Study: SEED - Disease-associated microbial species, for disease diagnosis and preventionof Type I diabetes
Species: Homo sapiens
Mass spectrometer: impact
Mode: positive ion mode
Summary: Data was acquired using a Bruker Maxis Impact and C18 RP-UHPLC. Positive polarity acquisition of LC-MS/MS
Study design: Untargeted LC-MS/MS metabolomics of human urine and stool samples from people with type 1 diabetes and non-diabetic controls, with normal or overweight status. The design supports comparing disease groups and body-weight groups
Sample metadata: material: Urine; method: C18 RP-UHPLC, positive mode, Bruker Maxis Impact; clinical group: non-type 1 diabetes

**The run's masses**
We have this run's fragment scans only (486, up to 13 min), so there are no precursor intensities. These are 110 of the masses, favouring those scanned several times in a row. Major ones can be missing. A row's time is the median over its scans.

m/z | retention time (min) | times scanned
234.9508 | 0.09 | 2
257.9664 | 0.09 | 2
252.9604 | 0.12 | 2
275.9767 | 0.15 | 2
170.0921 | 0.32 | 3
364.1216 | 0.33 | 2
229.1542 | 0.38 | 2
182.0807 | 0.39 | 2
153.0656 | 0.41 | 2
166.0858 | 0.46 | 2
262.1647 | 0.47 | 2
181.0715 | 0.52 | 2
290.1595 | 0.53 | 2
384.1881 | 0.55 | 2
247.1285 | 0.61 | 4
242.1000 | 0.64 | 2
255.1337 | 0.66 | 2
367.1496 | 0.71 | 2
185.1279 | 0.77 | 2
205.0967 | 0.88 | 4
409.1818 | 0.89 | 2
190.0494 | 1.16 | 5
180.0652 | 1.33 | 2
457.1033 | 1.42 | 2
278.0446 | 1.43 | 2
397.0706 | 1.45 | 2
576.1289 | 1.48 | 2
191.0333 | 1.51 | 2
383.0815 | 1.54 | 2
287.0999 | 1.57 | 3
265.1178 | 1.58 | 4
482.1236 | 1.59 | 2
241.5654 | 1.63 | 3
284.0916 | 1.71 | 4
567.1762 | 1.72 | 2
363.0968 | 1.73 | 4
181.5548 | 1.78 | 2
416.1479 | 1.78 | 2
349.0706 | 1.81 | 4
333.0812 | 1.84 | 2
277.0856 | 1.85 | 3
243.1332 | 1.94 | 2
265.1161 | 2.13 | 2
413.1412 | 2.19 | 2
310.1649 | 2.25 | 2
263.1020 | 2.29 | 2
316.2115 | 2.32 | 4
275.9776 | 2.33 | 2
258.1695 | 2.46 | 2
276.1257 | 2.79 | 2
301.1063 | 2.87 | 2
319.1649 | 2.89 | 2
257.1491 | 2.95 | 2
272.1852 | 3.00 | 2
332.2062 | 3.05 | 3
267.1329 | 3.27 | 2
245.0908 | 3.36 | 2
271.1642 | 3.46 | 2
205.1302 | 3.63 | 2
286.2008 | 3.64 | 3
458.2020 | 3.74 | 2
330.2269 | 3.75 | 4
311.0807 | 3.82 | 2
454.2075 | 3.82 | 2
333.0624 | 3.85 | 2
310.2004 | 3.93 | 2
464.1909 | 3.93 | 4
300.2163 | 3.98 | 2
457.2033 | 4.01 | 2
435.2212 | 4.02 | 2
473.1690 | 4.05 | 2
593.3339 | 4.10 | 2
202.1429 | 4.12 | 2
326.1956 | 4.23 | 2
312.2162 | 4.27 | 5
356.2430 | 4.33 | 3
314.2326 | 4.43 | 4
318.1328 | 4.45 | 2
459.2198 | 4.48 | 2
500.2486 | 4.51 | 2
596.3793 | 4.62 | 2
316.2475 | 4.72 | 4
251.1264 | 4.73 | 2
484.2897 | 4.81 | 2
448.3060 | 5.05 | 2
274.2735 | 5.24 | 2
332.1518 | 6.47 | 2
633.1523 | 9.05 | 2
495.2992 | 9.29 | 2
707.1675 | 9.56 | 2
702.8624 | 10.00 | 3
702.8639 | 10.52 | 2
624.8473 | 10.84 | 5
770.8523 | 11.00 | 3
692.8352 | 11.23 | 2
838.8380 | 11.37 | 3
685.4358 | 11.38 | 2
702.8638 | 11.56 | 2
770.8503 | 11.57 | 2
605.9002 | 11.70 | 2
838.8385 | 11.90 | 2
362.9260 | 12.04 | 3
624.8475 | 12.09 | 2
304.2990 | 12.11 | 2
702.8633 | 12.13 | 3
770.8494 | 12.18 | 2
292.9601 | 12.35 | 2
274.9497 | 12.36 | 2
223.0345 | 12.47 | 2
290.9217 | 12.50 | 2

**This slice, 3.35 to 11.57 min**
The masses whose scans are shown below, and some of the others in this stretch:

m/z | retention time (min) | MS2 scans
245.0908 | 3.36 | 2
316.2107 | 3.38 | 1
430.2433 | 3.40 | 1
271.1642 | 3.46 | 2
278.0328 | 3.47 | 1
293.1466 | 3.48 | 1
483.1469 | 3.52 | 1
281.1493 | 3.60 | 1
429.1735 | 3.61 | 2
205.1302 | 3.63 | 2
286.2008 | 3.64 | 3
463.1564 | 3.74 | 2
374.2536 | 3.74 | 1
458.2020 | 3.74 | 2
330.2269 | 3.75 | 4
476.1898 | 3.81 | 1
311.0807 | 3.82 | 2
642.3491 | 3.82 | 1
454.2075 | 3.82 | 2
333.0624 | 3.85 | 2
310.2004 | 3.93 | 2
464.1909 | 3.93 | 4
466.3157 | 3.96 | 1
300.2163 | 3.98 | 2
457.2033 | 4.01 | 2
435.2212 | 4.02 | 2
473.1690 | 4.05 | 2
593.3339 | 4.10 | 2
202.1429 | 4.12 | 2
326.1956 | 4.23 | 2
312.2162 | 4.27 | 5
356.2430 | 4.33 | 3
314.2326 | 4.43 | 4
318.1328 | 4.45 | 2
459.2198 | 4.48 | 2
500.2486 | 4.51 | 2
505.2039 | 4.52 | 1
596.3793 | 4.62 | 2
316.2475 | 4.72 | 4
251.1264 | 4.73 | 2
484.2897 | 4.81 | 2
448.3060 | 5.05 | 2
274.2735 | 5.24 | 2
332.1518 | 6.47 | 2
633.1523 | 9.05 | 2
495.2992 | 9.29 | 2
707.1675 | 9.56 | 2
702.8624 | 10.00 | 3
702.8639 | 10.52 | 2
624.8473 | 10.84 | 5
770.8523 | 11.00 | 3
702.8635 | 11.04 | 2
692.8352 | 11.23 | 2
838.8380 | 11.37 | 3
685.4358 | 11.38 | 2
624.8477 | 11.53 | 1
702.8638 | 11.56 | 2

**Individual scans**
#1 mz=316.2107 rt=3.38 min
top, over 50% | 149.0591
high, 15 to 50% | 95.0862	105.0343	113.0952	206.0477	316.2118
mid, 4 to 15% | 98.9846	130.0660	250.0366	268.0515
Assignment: Best ion formula, uncertain: C16H30NO5+. A better scan would help confirm this. Confidence 0.85.
Peak assignments: 95.0862 C7H11+ | 113.0952 C7H13O+ | 149.0591 C9H9O2+ | 316.2118 precursor

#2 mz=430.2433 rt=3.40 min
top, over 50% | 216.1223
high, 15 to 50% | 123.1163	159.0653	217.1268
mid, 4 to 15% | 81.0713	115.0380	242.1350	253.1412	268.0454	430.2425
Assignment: Likely formula C21H35NO8 ([M+H]+, ion C21H36NO8+). A better scan would help confirm this. Confidence 0.74.
Peak assignments: 115.0380 C5H7O3+ | 123.1163 C9H15+ | 159.0653 C7H11O4+ | 216.1223 C10H18NO4+ | 430.2425 precursor
Structure candidates for C21H35NO8 [M+H]+, most likely first: COC(=O)CCC(=O)OCCN1C(C)(C)CC(OC(=O)CCC(=O)OC)CC1(C)C 0.25 | CC1(C)CC(OC(=O)CCCC(=O)O)CC(C)(C)N1CCOC(=O)CCCC(=O)O (in silico) 0.05 | something else 0.70

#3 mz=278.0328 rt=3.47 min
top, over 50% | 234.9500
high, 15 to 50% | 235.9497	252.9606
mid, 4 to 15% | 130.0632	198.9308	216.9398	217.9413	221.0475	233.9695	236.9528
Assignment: Likely inorganic or metal-containing ion. Confidence 0.65.

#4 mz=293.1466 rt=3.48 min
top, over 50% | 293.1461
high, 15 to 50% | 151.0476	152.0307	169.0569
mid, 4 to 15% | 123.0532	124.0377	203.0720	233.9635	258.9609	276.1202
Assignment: Composition C13H22N2NaO4+; not identified further. A better scan would help confirm this.

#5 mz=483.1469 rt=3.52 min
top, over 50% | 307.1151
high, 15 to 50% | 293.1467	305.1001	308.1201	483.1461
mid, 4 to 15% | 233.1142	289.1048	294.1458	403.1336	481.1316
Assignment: Best ion formula, uncertain: C20H28NaO12+. Confidence 0.70.
Peak assignments: 233.1142 C12H18NaO3+ | 289.1048 C14H18NaO5+ loss of C6H10O7 | 305.1001 C14H18NaO6+ loss of C6H10O6 | 307.1151 C14H20NaO6+ loss of C6H8O6 | 483.1461 precursor

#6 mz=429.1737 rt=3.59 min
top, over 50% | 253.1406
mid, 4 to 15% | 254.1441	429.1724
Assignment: Likely formula C18H30O10 ([M+Na]+, ion C18H30NaO10+). A better scan would help confirm this. Confidence 0.80.
Peak assignments: 253.1406 C12H22NaO4+ loss of C6H8O6 | 429.1724 precursor

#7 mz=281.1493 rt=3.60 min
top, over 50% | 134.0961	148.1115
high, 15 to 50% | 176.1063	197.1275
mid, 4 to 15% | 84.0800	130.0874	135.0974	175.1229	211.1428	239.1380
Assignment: Likely formula C14H20N2O4 ([M+H]+, ion C14H21N2O4+). Confidence 0.82.
Peak assignments: 84.0800 C5H10N+ loss of C9H11NO4 | 134.0961 C9H12N+ loss of C5H9NO4 | 148.1115 C10H14N+ loss of C4H7NO4 | 175.1229 C11H15N2+ loss of C3H6O4 | 176.1063 C11H14NO+ loss of C3H7NO3 | 197.1275 C10H17N2O2+ loss of C4H4O2 | 211.1428 C11H19N2O2+ loss of C3H2O2 | 239.1380 C12H19N2O3+ loss of C2H2O
Structure candidates for C14H20N2O4 [M+H]+, most likely first: CC(=O)NC(CCCCn1c(C)ccc1C=O)C(=O)O (in silico) 0.17 | something else 0.83

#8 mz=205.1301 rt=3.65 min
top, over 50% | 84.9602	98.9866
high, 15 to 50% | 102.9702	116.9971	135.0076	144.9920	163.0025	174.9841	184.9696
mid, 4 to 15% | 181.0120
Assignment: Likely inorganic or metal-containing ion. A better scan would help confirm this. Confidence 0.78.

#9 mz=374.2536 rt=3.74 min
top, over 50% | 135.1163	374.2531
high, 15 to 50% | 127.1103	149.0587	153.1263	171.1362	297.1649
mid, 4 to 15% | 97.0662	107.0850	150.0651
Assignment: A weak lead: CAR 12:1;O2, C19H35NO6, [M+H]+. A better scan would help confirm this. Confidence 0.59.
Peak assignments: 107.0850 C8H11+ | 135.1163 C10H15+ | 149.0587 C9H9O2+ | 153.1263 C10H17O+ | 374.2531 precursor

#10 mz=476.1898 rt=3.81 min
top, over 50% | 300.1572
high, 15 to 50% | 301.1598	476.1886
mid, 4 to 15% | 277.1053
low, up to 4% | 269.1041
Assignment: Likely formula C22H31NO9 ([M+Na]+, ion C22H31NNaO9+). This ion alone may not settle the call. Confidence 0.86.
Peak assignments: 277.1053 C13H18NaO5+ loss of C9H13NO4 | 300.1572 C16H23NNaO3+ loss of C6H8O6 | 476.1886 precursor

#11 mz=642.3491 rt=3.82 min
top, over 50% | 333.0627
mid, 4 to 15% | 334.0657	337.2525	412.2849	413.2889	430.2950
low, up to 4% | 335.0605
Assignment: Likely formula C32H51NO12 ([M+H]+, ion C32H52NO12+). A better scan would help confirm this. Confidence 0.73.
Peak assignments: 333.0627 C19H11NO5+• | 337.2525 C24H33O+ | 412.2849 C26H38NO3+ | 430.2950 C26H40NO4+
Structure candidates for C32H51NO12 [M+H]+, most likely first: CC(CCC(=O)NCC(=O)O)C1CCC2C3C(O)CC4CC(OC5OC(C(=O)O)C(O)C(O)C5O)CCC4(C)C3CC(O)C12C 0.14 | CC(CCC(=O)NCC(=O)O)C1CCC2C3CCC4CC(OC5OC(C(=O)O)C(O)C(O)C5O)CC(O)C4(C)C3CC(O)C12C 0.03 | something else 0.83

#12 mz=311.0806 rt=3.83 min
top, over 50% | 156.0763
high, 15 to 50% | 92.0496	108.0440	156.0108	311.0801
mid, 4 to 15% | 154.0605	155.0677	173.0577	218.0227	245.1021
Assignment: Likely Sulfadimethoxine, COc1cc(NS(=O)(=O)c2ccc(N)cc2)nc(OC)n1 (C12H14N4O4S, [M+H]+). Confidence 0.79.
Peak assignments: 92.0496 C6H6N+ | 108.0440 C6H6NO+ | 154.0605 C6H8N3O2+ loss of C6H7NO2S | 156.0108 C6H6NO2S+ loss of C6H9N3O2 | 156.0763 C6H10N3O2+ loss of C6H5NO2S | 218.0227 C6H8N3O4S+ loss of C6H7N | 245.1021 C12H13N4O2+ loss of H2O2S | 311.0801 precursor
Structure candidates for C12H14N4O4S [M+H]+, most likely first: Sulfadimethoxine, COc1cc(NS(=O)(=O)c2ccc(N)cc2)nc(OC)n1 0.79 | sulphamoprine, COc1cc(OC)nc(NS(=O)(=O)c2ccc(N)cc2)n1 0.09 | Sulfadoxine, COc1ncnc(NS(=O)(=O)c2ccc(N)cc2)c1OC 0.05 | something else 0.07

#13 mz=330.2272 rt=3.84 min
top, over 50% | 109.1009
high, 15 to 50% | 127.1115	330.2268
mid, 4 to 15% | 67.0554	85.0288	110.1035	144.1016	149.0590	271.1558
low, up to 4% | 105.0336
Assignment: Likely formula C17H31NO5 ([M+H]+, ion C17H32NO5+). Confidence 0.88.
Peak assignments: 85.0288 C4H5O2+ | 109.1009 C8H13+ | 127.1115 C8H15O+ | 144.1016 C7H14NO2+ loss of C10H18O3 | 149.0590 C9H9O2+ | 330.2268 precursor

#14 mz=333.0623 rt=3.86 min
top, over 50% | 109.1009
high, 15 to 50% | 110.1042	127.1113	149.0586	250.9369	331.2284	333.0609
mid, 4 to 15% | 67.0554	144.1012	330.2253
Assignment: Elutes with scan 12, and together they fit one molecule, C12H14N4O4S, as [M+H]+ there and [M+Na]+ here. Without that clue: Likely inorganic or metal-containing ion. A better scan would help confirm this. Confidence 0.78.

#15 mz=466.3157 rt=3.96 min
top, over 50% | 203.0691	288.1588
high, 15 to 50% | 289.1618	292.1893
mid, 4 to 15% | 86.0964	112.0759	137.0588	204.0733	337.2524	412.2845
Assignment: Best ion formula, uncertain: C26H44NO6+. A better scan would help confirm this.

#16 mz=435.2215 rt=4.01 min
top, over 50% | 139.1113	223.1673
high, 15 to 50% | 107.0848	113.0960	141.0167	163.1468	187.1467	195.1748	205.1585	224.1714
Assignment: Small ions: 139.1113 C9H15O+, 113.0960 C7H13O+, 107.0848 C8H11+.

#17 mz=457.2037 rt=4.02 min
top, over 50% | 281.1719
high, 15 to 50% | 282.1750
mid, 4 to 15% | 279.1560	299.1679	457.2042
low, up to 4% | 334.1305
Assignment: Likely formula C20H34O10 ([M+Na]+, ion C20H34NaO10+). This ion alone may not settle the call. Confidence 0.89.
Peak assignments: 279.1560 C14H24NaO4+ loss of C6H10O6 | 281.1719 C14H26NaO4+ loss of C6H8O6 | 457.2042 precursor

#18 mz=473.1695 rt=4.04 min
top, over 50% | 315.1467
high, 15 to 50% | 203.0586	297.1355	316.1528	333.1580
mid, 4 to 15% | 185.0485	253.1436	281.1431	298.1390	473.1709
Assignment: Unknown.

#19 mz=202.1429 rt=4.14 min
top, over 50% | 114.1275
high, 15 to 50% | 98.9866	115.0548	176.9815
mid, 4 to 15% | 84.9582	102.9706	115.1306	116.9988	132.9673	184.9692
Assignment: Likely N-Acetylaminooctanoic acid, CCCCCCC(NC(C)=O)C(=O)O (C10H19NO3, [M+H]+). Confidence 0.73.
Peak assignments: 114.1275 C7H16N+ loss of C3H4O3
Structure candidates for C10H19NO3 [M+H]+, most likely first: N-Acetylaminooctanoic acid, CCCCCCC(NC(C)=O)C(=O)O 0.73 | something else 0.27

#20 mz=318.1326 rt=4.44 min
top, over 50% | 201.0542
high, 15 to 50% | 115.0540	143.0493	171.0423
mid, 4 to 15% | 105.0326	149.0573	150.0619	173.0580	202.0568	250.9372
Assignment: Neutral losses: C8H13NO5 to 115.0540. Small ions: 115.0540 C9H7+.

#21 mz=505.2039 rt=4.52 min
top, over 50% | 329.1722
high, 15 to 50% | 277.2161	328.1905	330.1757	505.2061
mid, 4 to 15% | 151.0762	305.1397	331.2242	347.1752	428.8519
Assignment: Best ion formula, uncertain: C24H34NaO10+. A better scan would help confirm this. Confidence 0.89.
Peak assignments: 277.2161 C18H29O2+ | 329.1722 C18H26NaO4+ loss of C6H8O6 | 505.2061 precursor

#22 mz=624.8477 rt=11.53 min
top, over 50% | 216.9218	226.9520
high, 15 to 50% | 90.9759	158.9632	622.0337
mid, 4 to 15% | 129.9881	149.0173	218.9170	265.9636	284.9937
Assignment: Likely inorganic or metal-containing ion. Confidence 0.80.

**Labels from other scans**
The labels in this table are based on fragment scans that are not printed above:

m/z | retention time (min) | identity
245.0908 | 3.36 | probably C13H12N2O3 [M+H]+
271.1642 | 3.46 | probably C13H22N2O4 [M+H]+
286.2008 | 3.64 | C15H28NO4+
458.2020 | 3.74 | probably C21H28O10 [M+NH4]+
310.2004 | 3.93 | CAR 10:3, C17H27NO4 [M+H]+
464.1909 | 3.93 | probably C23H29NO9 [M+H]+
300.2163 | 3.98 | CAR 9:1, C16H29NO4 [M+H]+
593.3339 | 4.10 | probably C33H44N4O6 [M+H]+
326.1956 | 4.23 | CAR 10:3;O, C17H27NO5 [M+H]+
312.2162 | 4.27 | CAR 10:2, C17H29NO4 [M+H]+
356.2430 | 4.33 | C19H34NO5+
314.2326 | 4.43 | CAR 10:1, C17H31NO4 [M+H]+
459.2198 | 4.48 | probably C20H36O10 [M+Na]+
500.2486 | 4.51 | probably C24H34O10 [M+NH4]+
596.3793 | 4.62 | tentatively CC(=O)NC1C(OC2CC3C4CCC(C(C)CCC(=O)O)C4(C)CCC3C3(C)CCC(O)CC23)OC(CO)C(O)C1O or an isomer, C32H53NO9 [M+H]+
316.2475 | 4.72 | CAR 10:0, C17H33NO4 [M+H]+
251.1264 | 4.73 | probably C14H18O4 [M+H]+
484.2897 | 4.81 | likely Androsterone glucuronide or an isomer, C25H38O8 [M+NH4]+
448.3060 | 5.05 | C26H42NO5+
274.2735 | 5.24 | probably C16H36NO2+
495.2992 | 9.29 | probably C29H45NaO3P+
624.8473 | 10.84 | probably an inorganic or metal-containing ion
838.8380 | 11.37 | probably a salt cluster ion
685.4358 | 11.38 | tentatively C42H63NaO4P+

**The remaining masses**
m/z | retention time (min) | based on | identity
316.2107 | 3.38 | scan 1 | tentatively C16H30NO5+
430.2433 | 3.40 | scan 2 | probably C21H35NO8 [M+H]+
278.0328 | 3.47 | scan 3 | probably an inorganic or metal-containing ion
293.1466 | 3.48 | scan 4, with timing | probably [M+Na]+ of the molecule that gives 271.1642 (C13H22N2O4)
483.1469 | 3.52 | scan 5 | tentatively C20H28NaO12+
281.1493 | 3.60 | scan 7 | probably C14H20N2O4 [M+H]+
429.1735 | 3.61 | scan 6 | probably C18H30O10 [M+Na]+
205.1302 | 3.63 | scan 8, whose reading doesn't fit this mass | unknown
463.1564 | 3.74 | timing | probably [M+Na]+ of the molecule that gives 458.2020 (C21H28O10)
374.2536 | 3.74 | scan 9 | tentatively CAR 12:1;O2, C19H35NO6 [M+H]+
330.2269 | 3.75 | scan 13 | probably C17H31NO5 [M+H]+
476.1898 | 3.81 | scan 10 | probably C22H31NO9 [M+Na]+
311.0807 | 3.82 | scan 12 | likely Sulfadimethoxine, C12H14N4O4S [M+H]+, often an added standard
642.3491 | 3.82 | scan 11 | probably C32H51NO12 [M+H]+
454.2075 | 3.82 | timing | probably [M+H]+ of the molecule that gives 476.1898 (C22H31NO9)
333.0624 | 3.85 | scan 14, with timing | probably [M+Na]+ of the molecule that gives 311.0807 (likely Sulfadimethoxine), often an added standard
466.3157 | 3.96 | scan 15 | tentatively C26H44NO6+
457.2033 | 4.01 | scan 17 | probably C20H34O10 [M+Na]+
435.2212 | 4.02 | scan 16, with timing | probably [M+H]+ of the molecule that gives 457.2033 (C20H34O10)
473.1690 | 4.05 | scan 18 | unknown
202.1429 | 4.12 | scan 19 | likely N-Acetylaminooctanoic acid, C10H19NO3 [M+H]+
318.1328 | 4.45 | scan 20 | unknown
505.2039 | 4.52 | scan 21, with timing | probably [M+Na]+ of the molecule that gives 500.2486 (C24H34O10)
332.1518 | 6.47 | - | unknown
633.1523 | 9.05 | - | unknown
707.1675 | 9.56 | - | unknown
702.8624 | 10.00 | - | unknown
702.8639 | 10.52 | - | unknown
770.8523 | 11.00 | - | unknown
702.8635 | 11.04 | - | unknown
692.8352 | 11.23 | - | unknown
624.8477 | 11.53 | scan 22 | probably an inorganic or metal-containing ion
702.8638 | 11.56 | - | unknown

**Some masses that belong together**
- At 3.46 min, 2 masses probably come from one molecule, C13H22N2O4: 271.1642 [M+H]+ and 293.1466 [M+Na]+.
- At 3.74 min, 2 masses probably come from one molecule, C21H28O10: 458.2020 [M+NH4]+ and 463.1564 [M+Na]+.
- At 3.81 min, 2 masses probably come from one molecule, C22H31NO9: 476.1898 [M+Na]+ and 454.2075 [M+H]+.
- At 3.82 min, 2 masses probably come from one molecule, likely Sulfadimethoxine (C12H14N4O4S), often an added standard: 311.0807 [M+H]+ and 333.0624 [M+Na]+.
- At 4.01 min, 2 masses probably come from one molecule, C20H34O10: 457.2033 [M+Na]+ and 435.2212 [M+H]+.
- At 4.51 min, 2 masses probably come from one molecule, C24H34O10: 500.2486 [M+NH4]+ and 505.2039 [M+Na]+.